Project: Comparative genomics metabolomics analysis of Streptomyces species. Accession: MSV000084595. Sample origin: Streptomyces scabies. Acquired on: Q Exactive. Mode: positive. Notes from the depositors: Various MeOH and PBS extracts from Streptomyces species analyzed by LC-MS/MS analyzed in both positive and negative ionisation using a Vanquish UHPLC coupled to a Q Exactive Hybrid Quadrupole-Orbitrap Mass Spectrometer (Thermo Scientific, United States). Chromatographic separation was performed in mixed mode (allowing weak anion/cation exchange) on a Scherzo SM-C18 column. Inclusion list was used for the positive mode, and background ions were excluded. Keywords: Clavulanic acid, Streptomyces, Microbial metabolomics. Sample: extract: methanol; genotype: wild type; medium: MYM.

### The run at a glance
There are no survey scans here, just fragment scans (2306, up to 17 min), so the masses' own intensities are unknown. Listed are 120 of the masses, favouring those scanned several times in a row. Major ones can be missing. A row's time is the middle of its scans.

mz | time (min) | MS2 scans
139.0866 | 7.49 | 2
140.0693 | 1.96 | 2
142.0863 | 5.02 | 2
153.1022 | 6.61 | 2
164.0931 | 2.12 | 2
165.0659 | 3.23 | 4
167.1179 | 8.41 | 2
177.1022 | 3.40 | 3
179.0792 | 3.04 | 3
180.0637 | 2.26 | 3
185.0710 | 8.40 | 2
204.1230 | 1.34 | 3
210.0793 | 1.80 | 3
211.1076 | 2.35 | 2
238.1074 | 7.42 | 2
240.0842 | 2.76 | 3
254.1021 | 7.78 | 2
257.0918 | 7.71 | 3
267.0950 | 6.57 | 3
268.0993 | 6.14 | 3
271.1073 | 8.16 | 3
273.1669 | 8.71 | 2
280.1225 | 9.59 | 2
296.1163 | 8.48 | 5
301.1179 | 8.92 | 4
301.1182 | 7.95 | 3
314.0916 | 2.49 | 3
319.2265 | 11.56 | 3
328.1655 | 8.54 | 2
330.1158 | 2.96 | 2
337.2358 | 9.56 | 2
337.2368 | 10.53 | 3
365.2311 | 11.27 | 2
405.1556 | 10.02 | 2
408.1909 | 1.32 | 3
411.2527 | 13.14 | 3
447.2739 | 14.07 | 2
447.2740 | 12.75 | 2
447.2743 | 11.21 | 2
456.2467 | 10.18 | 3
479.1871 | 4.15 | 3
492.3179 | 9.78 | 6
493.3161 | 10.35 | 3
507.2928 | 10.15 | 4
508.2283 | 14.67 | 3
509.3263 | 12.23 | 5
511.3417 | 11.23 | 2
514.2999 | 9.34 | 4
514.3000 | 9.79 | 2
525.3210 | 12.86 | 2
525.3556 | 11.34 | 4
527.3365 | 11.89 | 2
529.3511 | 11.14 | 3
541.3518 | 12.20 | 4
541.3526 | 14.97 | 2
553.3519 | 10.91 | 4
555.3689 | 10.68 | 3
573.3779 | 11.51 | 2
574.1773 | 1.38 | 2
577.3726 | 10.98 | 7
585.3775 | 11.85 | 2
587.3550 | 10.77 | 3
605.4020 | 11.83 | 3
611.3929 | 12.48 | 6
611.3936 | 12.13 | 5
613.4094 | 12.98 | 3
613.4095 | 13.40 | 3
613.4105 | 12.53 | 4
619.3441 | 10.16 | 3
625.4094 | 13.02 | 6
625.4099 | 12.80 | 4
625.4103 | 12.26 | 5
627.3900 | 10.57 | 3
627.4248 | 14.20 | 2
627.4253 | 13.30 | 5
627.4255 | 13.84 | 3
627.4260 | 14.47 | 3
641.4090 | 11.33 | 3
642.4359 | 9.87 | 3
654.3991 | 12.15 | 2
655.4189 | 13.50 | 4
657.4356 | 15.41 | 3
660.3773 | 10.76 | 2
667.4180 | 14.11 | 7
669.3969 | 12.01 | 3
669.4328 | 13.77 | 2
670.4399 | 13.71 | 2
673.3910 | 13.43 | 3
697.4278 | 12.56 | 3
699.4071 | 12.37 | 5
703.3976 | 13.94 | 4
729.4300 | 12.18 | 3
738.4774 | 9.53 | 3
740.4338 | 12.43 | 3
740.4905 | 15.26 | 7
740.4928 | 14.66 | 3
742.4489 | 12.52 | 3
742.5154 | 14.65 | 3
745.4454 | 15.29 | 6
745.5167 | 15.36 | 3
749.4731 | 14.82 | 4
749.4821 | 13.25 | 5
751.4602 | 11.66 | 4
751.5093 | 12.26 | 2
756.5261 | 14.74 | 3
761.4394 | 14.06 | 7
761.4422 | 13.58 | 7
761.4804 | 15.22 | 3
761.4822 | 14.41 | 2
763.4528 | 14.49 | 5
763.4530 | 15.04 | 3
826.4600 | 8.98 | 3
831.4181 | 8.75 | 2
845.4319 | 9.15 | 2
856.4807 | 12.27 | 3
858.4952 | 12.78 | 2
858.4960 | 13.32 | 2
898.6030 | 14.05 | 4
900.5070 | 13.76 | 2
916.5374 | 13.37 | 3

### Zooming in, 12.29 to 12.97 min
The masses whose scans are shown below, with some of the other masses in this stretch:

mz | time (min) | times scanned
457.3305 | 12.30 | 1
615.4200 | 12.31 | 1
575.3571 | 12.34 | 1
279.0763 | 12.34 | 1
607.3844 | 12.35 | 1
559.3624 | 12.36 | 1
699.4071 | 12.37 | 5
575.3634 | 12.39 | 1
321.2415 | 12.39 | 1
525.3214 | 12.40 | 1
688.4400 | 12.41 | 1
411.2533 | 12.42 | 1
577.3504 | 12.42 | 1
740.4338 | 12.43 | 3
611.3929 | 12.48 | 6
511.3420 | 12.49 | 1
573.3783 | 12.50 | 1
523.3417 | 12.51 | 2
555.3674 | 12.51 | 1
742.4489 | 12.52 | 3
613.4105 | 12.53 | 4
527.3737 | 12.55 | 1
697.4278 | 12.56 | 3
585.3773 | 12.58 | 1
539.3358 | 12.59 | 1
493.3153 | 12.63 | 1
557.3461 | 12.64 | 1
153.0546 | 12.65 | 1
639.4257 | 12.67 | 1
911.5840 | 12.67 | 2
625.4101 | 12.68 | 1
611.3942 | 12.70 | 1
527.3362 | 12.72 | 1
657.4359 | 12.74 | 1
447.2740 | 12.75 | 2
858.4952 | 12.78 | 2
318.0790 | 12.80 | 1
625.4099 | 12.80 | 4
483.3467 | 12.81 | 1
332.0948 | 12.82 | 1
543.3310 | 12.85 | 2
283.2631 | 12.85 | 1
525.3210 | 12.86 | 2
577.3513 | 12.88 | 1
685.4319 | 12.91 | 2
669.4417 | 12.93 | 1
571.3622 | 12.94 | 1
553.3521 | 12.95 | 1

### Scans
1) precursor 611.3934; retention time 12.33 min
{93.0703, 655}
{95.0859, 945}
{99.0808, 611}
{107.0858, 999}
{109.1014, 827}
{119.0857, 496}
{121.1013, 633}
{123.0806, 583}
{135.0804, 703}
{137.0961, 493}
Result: Candidate ion formulas, none certain: C37H55O7+ 0.65. If right, neutral C37H54O7, [M+H]+. If C37H55O7+: fragment formulas: 137.0961 C9H13O+, 135.0804 C9H11O+, 123.0806 C8H11O+, 121.1013 C9H13+, 119.0857 C9H11+, 109.1014 C8H13+, 107.0858 C8H11+, 99.0808 C6H11O+, 95.0859 C7H11+, 93.0703 C7H9+. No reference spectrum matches.

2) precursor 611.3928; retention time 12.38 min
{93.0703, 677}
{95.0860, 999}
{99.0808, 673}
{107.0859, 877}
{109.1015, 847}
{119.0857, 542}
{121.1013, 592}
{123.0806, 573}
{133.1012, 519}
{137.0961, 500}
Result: Small ions: 137.0961 C9H13O+, 133.1012 C10H13+, 123.0806 C8H11O+, 121.1013 C9H13+, 119.0857 C9H11+, 109.1015 C8H13+, 107.0859 C8H11+, 99.0808 C6H11O+, 95.0860 C7H11+, 93.0703 C7H9+. Candidate ion formulas, none certain: C37H55O7+ 0.19. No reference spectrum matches.

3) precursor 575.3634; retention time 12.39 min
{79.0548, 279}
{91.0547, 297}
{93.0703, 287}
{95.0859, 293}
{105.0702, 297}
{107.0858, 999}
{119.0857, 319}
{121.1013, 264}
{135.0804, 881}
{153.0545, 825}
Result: Small ions: 153.0545 C8H9O3+, 135.0804 C9H11O+, 121.1013 C9H13+, 119.0857 C9H11+, 107.0858 C8H11+, 105.0702 C8H9+, 95.0859 C7H11+, 93.0703 C7H9+, 91.0547 C7H7+, 79.0548 C6H7+. Commonly read as 91.0547 (benzyl or tropylium), though other structures fit. No confident formula. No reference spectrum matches.

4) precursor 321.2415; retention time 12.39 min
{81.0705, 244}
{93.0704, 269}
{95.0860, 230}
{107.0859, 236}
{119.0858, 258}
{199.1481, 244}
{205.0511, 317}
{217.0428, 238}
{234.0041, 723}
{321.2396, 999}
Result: Small ions: 119.0858 C9H11+, 107.0859 C8H11+, 95.0860 C7H11+, 93.0704 C7H9+, 81.0705 C6H9+. No confident formula. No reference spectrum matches.

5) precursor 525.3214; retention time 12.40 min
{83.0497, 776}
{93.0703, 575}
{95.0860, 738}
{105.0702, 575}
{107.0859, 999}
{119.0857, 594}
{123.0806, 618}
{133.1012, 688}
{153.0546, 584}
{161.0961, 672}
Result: Tentative composition C32H45O6+.
Peak formulas, by exact mass: 161.0961 C11H13O+; 153.0546 C8H9O3+; 133.1012 C10H13+; 123.0806 C8H11O+; 119.0857 C9H11+; 107.0859 C8H11+; 105.0702 C8H9+; 95.0860 C7H11+; 93.0703 C7H9+; 83.0497 C5H7O+

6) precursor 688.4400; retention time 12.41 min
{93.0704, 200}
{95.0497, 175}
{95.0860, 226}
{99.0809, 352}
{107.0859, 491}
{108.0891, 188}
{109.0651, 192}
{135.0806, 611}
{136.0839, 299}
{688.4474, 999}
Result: Small ions: 135.0806 C9H11O+, 109.0651 C7H9O+, 107.0859 C8H11+, 99.0809 C6H11O+, 95.0860 C7H11+, 95.0497 C6H7O+, 93.0704 C7H9+. Candidate ion formulas, none certain: C32H67NO12P+ 0.13. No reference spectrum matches.

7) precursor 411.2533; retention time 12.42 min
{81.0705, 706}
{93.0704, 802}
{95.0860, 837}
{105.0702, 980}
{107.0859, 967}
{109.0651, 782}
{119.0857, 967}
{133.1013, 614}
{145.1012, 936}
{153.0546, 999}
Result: The ion is C26H35O4+.
Peak formulas, by exact mass: 153.0546 C8H9O3+; 145.1012 C11H13+; 133.1013 C10H13+; 119.0857 C9H11+; 109.0651 C7H9O+; 107.0859 C8H11+; 105.0702 C8H9+; 95.0860 C7H11+; 93.0704 C7H9+; 81.0705 C6H9+

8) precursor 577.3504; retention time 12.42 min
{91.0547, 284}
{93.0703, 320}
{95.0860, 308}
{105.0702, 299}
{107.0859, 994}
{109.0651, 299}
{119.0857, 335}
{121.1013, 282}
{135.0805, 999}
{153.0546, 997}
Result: Tentative composition C34H50NaO6+. Another ion of the same compound would help confirm this.
Peak formulas, by exact mass: 153.0546 C8H9O3+; 135.0805 C9H11O+; 121.1013 C9H13+; 119.0857 C9H11+; 109.0651 C7H9O+; 107.0859 C8H11+; 105.0702 C8H9+; 95.0860 C7H11+; 93.0703 C7H9+; 91.0547 C7H7+

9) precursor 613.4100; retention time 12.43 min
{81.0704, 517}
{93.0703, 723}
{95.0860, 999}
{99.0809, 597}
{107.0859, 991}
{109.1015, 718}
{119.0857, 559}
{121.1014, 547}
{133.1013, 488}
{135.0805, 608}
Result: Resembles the [M+H]+ spectrum of carbenoxolone (CC1(C(=O)O)CCC2(C)CCC3(C)C(=CC(=O)C4C5(C)CCC(OC(=O)CCC(=O)O)C(C)(C)C5CCC43C)C2C1, m/z 571.3629); the precursor differs by +C3H6. Likely C37H56O7, observed as [M+H]+. The link is tentative.
Peak formulas, by exact mass: 135.0805 C9H11O+; 133.1013 C10H13+; 121.1014 C9H13+; 119.0857 C9H11+; 109.1015 C8H13+; 107.0859 C8H11+; 95.0860 C7H11+; 93.0703 C7H9+; 81.0704 C6H9+

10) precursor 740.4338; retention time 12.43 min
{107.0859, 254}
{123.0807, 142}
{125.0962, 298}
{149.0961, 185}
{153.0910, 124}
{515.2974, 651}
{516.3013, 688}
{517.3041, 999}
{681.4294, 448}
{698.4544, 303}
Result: Tentative composition C40H63NNaO10+.
Peak formulas, by exact mass: 517.3041 C29H43NO7+•; 515.2974 C28H44NaO7+; 153.0910 C9H13O2+; 149.0961 C10H13O+; 125.0962 C8H13O+; 123.0807 C8H11O+; 107.0859 C8H11+

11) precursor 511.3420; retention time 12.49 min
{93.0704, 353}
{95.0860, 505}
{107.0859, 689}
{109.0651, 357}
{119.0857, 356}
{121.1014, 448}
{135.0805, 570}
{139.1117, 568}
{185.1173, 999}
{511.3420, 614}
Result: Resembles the [M+H-2H2O]+ spectrum of Cucurbitacin IIb (CC(C)(O)CCC(=O)C(C)(O)C1C(O)CC2(C)C3CC=C4C(CC(O)C(O)C4(C)C)C3(C)C(=O)CC12C, m/z 485.3262); the precursor differs by +C2H2. Ion formula C32H47O5+. The link is tentative.
Peak formulas, by exact mass: 511.3420 precursor; 139.1117 C9H15O+; 135.0805 C9H11O+; 121.1014 C9H13+; 119.0857 C9H11+; 109.0651 C7H9O+; 107.0859 C8H11+; 95.0860 C7H11+; 93.0704 C7H9+

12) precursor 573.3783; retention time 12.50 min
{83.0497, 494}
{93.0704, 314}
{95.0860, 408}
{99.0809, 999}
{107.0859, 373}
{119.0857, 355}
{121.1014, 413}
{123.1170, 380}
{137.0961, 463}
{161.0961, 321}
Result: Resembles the [M+H]+ spectrum of carbenoxolone (CC1(C(=O)O)CCC2(C)CCC3(C)C(=CC(=O)C4C5(C)CCC(OC(=O)CCC(=O)O)C(C)(C)C5CCC43C)C2C1, m/z 571.3629); the precursor differs by +H2. That gives C34H52O7 ([M+H]+). The formula is firmer than the structure.
Peak formulas, by exact mass: 161.0961 C11H13O+; 137.0961 C9H13O+; 123.1170 C9H15+; 121.1014 C9H13+; 119.0857 C9H11+; 107.0859 C8H11+; 95.0860 C7H11+; 93.0704 C7H9+; 83.0497 C5H7O+

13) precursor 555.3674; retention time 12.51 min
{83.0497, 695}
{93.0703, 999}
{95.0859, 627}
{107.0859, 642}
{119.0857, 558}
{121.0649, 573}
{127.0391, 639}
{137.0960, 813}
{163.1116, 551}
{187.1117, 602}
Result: The ion is C34H51O6+.
Peak formulas, by exact mass: 187.1117 C13H15O+; 163.1116 C11H15O+; 137.0960 C9H13O+; 127.0391 C6H7O3+; 121.0649 C8H9O+; 119.0857 C9H11+; 107.0859 C8H11+; 95.0859 C7H11+; 93.0703 C7H9+; 83.0497 C5H7O+

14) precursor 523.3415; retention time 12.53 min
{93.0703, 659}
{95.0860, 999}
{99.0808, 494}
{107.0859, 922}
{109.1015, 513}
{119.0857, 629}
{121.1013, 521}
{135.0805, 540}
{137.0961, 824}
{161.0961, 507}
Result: Tentative composition C33H47O5+.
Peak formulas, by exact mass: 161.0961 C11H13O+; 137.0961 C9H13O+; 135.0805 C9H11O+; 121.1013 C9H13+; 119.0857 C9H11+; 109.1015 C8H13+; 107.0859 C8H11+; 99.0808 C6H11O+; 95.0860 C7H11+; 93.0703 C7H9+

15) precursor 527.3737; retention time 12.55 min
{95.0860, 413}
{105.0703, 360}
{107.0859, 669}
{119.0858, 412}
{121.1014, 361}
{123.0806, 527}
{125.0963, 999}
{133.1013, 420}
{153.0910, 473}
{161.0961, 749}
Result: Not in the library, but it fragments like Enoxolone (CC1(C(=O)O)CCC2(C)CCC3(C)C(=C2C1)CC(=O)C1C2(C)CCC(O)C(C)(C)C2CCC13C) offset by +56.0262 = +C3H4O. Likely C33H50O5, observed as [M+H]+. The scaffold is a hypothesis.
Peak formulas, by exact mass: 161.0961 C11H13O+; 153.0910 C9H13O2+; 133.1013 C10H13+; 125.0963 C8H13O+; 123.0806 C8H11O+; 121.1014 C9H13+; 119.0858 C9H11+; 107.0859 C8H11+; 105.0703 C8H9+; 95.0860 C7H11+

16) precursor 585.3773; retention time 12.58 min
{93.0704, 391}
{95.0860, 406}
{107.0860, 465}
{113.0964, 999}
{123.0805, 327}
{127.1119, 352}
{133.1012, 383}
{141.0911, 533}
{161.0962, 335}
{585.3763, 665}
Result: The ion is C35H53O7+.
Peak formulas, by exact mass: 585.3763 precursor; 161.0962 C11H13O+; 141.0911 C8H13O2+; 133.1012 C10H13+; 127.1119 C8H15O+; 123.0805 C8H11O+; 113.0964 C7H13O+; 107.0860 C8H11+; 95.0860 C7H11+; 93.0704 C7H9+

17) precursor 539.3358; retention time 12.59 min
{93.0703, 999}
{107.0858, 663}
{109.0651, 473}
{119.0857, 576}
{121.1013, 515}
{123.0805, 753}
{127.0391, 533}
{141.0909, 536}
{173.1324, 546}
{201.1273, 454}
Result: Tentative composition C33H47O6+.
Peak formulas, by exact mass: 201.1273 C14H17O+; 173.1324 C13H17+; 141.0909 C8H13O2+; 127.0391 C6H7O3+; 123.0805 C8H11O+; 121.1013 C9H13+; 119.0857 C9H11+; 109.0651 C7H9O+; 107.0858 C8H11+; 93.0703 C7H9+

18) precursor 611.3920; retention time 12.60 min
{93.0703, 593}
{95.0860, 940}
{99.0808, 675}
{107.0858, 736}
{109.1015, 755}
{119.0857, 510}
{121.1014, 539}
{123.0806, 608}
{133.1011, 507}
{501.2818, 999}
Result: Small ions: 133.1011 C10H13+, 123.0806 C8H11O+, 121.1014 C9H13+, 119.0857 C9H11+, 109.1015 C8H13+, 107.0858 C8H11+, 99.0808 C6H11O+, 95.0860 C7H11+, 93.0703 C7H9+. Candidate ion formulas, none certain: C30H60O10P+ 0.44; C35H56NaO7+ 0.12; C41H55O2S+ 0.10. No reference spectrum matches.

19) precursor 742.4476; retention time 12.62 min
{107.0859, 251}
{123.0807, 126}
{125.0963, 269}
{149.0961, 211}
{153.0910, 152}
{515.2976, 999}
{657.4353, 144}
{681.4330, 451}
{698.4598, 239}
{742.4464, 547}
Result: Precursor loses CO2 to 698.4598. Small ions: 149.0961 C10H13O+, 125.0963 C8H13O+, 123.0807 C8H11O+, 107.0859 C8H11+. Candidate ion formulas, none certain: C37H64N3O12+ 0.27. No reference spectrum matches.

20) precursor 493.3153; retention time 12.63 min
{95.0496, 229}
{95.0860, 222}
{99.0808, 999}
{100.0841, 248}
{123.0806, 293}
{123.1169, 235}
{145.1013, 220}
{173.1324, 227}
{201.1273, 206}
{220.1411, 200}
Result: Tentative composition C28H45O7+.
Peak formulas, by exact mass: 201.1273 C14H17O+; 173.1324 C13H17+; 145.1013 C11H13+; 123.1169 C9H15+; 123.0806 C8H11O+; 99.0808 C6H11O+; 95.0860 C7H11+; 95.0496 C6H7O+

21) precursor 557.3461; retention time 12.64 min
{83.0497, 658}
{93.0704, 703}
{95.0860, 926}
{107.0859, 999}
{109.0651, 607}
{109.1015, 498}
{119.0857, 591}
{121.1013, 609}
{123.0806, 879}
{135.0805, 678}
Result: Level 3: related to the [M+H]+ ion of carbenoxolone, CC1(C(=O)O)CCC2(C)CCC3(C)C(=CC(=O)C4C5(C)CCC(OC(=O)CCC(=O)O)C(C)(C)C5CCC43C)C2C1, with -CH2 (-14.0157 Da). Formula C33H48O7, [M+H]+. Likely change: one CH2 fewer (demethylated form or lower homolog). Treat the relationship as a lead only.
Peak formulas, by exact mass: 135.0805 C9H11O+; 123.0806 C8H11O+; 121.1013 C9H13+; 119.0857 C9H11+; 109.1015 C8H13+; 109.0651 C7H9O+; 107.0859 C8H11+; 95.0860 C7H11+; 93.0704 C7H9+; 83.0497 C5H7O+

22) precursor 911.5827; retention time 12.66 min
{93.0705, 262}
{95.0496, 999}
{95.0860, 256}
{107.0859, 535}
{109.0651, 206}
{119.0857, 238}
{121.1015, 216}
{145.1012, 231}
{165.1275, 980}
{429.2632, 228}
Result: Small ions: 165.1275 C11H17O+, 145.1012 C11H13+, 121.1015 C9H13+, 119.0857 C9H11+, 109.0651 C7H9O+, 107.0859 C8H11+, 95.0860 C7H11+, 95.0496 C6H7O+, 93.0705 C7H9+. No confident formula. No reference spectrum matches.

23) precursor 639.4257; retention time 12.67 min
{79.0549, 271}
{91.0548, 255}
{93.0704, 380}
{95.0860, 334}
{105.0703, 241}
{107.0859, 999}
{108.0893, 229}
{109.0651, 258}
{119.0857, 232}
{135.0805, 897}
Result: Tentative composition C39H59O7+.
Peak formulas, by exact mass: 135.0805 C9H11O+; 119.0857 C9H11+; 109.0651 C7H9O+; 107.0859 C8H11+; 105.0703 C8H9+; 95.0860 C7H11+; 93.0704 C7H9+; 91.0548 C7H7+; 79.0549 C6H7+
Candidates for C39H60O8 [M+H-H2O]+, with the chance of each: C=CC=CCCC1OC2CCC3(C)OC4C(O)CC5(C)OC(CCC=C(C)C(C)=CC=O)C(C)CC5OC4CC3OC2CCC1(C)O 15%; other 85%

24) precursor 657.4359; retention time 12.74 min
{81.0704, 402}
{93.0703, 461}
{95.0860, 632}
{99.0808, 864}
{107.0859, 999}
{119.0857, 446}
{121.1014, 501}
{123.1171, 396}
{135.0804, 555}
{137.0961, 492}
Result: Tentative composition C39H61O8+. This scan alone may not settle the call.
Peak formulas, by exact mass: 137.0961 C9H13O+; 135.0804 C9H11O+; 123.1171 C9H15+; 121.1014 C9H13+; 119.0857 C9H11+; 107.0859 C8H11+; 99.0808 C6H11O+; 95.0860 C7H11+; 93.0703 C7H9+; 81.0704 C6H9+

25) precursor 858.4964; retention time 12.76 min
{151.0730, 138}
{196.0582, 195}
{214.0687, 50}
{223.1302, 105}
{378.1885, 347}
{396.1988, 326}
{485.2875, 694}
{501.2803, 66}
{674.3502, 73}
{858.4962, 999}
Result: Ion C45H73NNaO13+, likely [M+Na]+ of C45H73NO13; structure open. Class: Macrolides and analogues.
Peak formulas, by exact mass: 858.4962 precursor; 674.3502 C34H53NNaO11+; 485.2875 C27H42NaO6+; 396.1988 C18H31NNaO7+; 378.1885 C18H29NNaO6+; 223.1302 C11H20NaO3+; 214.0687 C7H13NNaO5+; 196.0582 C7H11NNaO4+; 151.0730 C7H12NaO2+
Candidates for C45H73NO13 [M+Na]+, with the chance of each: CC=CC1OC(O)(C(C)C(O)C(C)C2OC(=O)C(OC)=CC(C)=CC(C)C(O)C(CC)CC(C)CC(C)=CC=CC2O)CC(OC2CC(O)C(OC(N)=O)C(C)O2)C1C (in silico) 15%; CC=CC1OC(C(C)C(O)C(C)C2OC(=O)C(OC)=CC(C)=CC(C)C(O)C(C)C(O)C(C)CC(C)=CC=CC2OC)CC(OC2CC(O)C(OC(N)=O)C(C)O2)C1C 7%; other 78%

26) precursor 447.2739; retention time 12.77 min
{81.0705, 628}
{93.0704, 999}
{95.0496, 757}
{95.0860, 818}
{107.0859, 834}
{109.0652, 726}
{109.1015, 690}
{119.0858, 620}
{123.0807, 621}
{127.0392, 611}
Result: Tentative composition C26H39O6+.
Peak formulas, by exact mass: 127.0392 C6H7O3+; 123.0807 C8H11O+; 119.0858 C9H11+; 109.1015 C8H13+; 109.0652 C7H9O+; 107.0859 C8H11+; 95.0860 C7H11+; 95.0496 C6H7O+; 93.0704 C7H9+; 81.0705 C6H9+

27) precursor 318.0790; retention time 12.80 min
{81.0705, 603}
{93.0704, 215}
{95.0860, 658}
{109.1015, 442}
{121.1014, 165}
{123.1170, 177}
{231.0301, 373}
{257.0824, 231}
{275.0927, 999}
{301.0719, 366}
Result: Small ions: 121.1014 C9H13+, 109.1015 C8H13+, 95.0860 C7H11+, 93.0704 C7H9+. No confident formula. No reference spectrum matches.

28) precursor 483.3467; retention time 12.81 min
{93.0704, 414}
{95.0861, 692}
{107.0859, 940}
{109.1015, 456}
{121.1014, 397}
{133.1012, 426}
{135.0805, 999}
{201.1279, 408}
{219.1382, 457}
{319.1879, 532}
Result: The ion is C31H47O4+.
Peak formulas, by exact mass: 219.1382 C14H19O2+; 201.1279 C14H17O+; 135.0805 C9H11O+; 133.1012 C10H13+; 121.1014 C9H13+; 109.1015 C8H13+; 107.0859 C8H11+; 95.0861 C7H11+; 93.0704 C7H9+

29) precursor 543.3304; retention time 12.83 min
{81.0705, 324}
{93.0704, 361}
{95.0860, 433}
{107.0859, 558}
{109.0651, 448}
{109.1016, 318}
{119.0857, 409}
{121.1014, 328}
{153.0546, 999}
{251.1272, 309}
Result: The ion is C32H47O7+.
Peak formulas, by exact mass: 251.1272 C14H19O4+; 153.0546 C8H9O3+; 121.1014 C9H13+; 119.0857 C9H11+; 109.1016 C8H13+; 109.0651 C7H9O+; 107.0859 C8H11+; 95.0860 C7H11+; 93.0704 C7H9+; 81.0705 C6H9+

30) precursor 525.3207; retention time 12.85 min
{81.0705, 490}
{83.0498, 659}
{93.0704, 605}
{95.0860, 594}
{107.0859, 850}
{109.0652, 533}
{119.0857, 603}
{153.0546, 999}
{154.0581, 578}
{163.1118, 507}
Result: Tentative composition C32H45O6+.
Peak formulas, by exact mass: 163.1118 C11H15O+; 153.0546 C8H9O3+; 119.0857 C9H11+; 109.0652 C7H9O+; 107.0859 C8H11+; 95.0860 C7H11+; 93.0704 C7H9+; 83.0498 C5H7O+; 81.0705 C6H9+

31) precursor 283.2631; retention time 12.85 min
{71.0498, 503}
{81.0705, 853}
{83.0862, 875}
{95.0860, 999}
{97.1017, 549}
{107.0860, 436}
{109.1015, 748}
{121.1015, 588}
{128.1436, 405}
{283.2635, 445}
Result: Ion C18H35O2+, likely [M+H]+ of C18H34O2; structure open. Class: Fatty Acyls.
Peak formulas, by exact mass: 283.2635 precursor; 121.1015 C9H13+; 109.1015 C8H13+; 107.0860 C8H11+; 97.1017 C7H13+; 95.0860 C7H11+; 83.0862 C6H11+; 81.0705 C6H9+; 71.0498 C4H7O+

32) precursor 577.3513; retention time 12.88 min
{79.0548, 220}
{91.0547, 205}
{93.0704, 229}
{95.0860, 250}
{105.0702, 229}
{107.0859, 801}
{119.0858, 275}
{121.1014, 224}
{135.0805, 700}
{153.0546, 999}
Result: Small ions: 153.0546 C8H9O3+, 135.0805 C9H11O+, 121.1014 C9H13+, 119.0858 C9H11+, 107.0859 C8H11+, 105.0702 C8H9+, 95.0860 C7H11+, 93.0704 C7H9+, 91.0547 C7H7+. Commonly read as 91.0547 (benzyl or tropylium), though other structures fit. Candidate ion formulas, none certain: C36H49O6+ 0.36. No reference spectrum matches.

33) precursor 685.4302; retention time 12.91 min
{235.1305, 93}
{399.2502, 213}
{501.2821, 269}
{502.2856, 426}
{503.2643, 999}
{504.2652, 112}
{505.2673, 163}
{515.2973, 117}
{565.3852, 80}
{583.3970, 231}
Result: No confident formula. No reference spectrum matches.

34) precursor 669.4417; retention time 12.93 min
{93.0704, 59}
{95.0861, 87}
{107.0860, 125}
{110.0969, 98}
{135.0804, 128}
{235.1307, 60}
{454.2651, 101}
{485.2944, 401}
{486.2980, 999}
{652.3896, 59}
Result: Small ions: 135.0804 C9H11O+, 110.0969 C7H12N+, 107.0860 C8H11+, 95.0861 C7H11+, 93.0704 C7H9+. No confident formula. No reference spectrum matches.

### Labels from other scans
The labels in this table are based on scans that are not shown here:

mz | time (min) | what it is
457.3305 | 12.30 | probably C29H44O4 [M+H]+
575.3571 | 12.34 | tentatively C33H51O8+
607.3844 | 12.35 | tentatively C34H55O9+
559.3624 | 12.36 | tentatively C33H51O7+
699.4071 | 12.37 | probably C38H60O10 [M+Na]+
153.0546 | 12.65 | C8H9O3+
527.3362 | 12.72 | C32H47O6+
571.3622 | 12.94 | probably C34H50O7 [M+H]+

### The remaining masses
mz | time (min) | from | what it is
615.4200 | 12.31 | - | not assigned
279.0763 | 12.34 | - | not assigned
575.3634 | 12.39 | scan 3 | not assigned
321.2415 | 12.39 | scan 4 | not assigned
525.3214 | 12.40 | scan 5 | tentatively C32H45O6+
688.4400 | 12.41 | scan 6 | not assigned
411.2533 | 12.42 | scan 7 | C26H35O4+
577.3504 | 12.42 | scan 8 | tentatively C34H50NaO6+
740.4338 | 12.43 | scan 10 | tentatively C40H63NNaO10+
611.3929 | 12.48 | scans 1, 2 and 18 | not assigned
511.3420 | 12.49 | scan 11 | C32H47O5+
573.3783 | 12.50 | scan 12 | probably C34H52O7 [M+H]+
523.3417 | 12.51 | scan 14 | tentatively C33H47O5+
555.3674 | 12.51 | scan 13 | C34H51O6+
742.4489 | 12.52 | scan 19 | not assigned
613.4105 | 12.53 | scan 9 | probably C37H56O7 [M+H]+
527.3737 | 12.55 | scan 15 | probably C33H50O5 [M+H]+
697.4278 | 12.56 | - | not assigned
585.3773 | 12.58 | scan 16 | C35H53O7+
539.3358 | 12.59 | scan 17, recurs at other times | tentatively C33H47O6+ (perhaps background, or a peak's tail)
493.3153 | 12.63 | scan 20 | tentatively C28H45O7+
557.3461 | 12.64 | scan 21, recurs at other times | probably C33H48O7 [M+H]+ (perhaps background, or a peak's tail)
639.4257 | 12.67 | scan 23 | tentatively C39H59O7+
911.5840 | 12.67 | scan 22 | not assigned
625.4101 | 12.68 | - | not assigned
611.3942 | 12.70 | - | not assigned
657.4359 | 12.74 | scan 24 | tentatively C39H61O8+
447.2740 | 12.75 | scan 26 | tentatively C26H39O6+
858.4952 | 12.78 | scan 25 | probably C45H73NO13 [M+Na]+
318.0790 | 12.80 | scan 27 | not assigned
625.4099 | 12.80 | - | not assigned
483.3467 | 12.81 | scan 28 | C31H47O4+
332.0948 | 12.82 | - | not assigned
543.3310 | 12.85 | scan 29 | C32H47O7+
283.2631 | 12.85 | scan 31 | probably C18H34O2 [M+H]+
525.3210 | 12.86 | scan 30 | tentatively C32H45O6+
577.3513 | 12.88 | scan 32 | not assigned
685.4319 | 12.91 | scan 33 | not assigned
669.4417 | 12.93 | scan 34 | not assigned
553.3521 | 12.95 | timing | probably [M+H-H2O]+ of the molecule that gives 571.3622 (C34H50O7)

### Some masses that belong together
- At 12.94 min, 2 masses probably come from one molecule, C34H50O7: 571.3622 [M+H]+ and 553.3521 [M+H-H2O]+.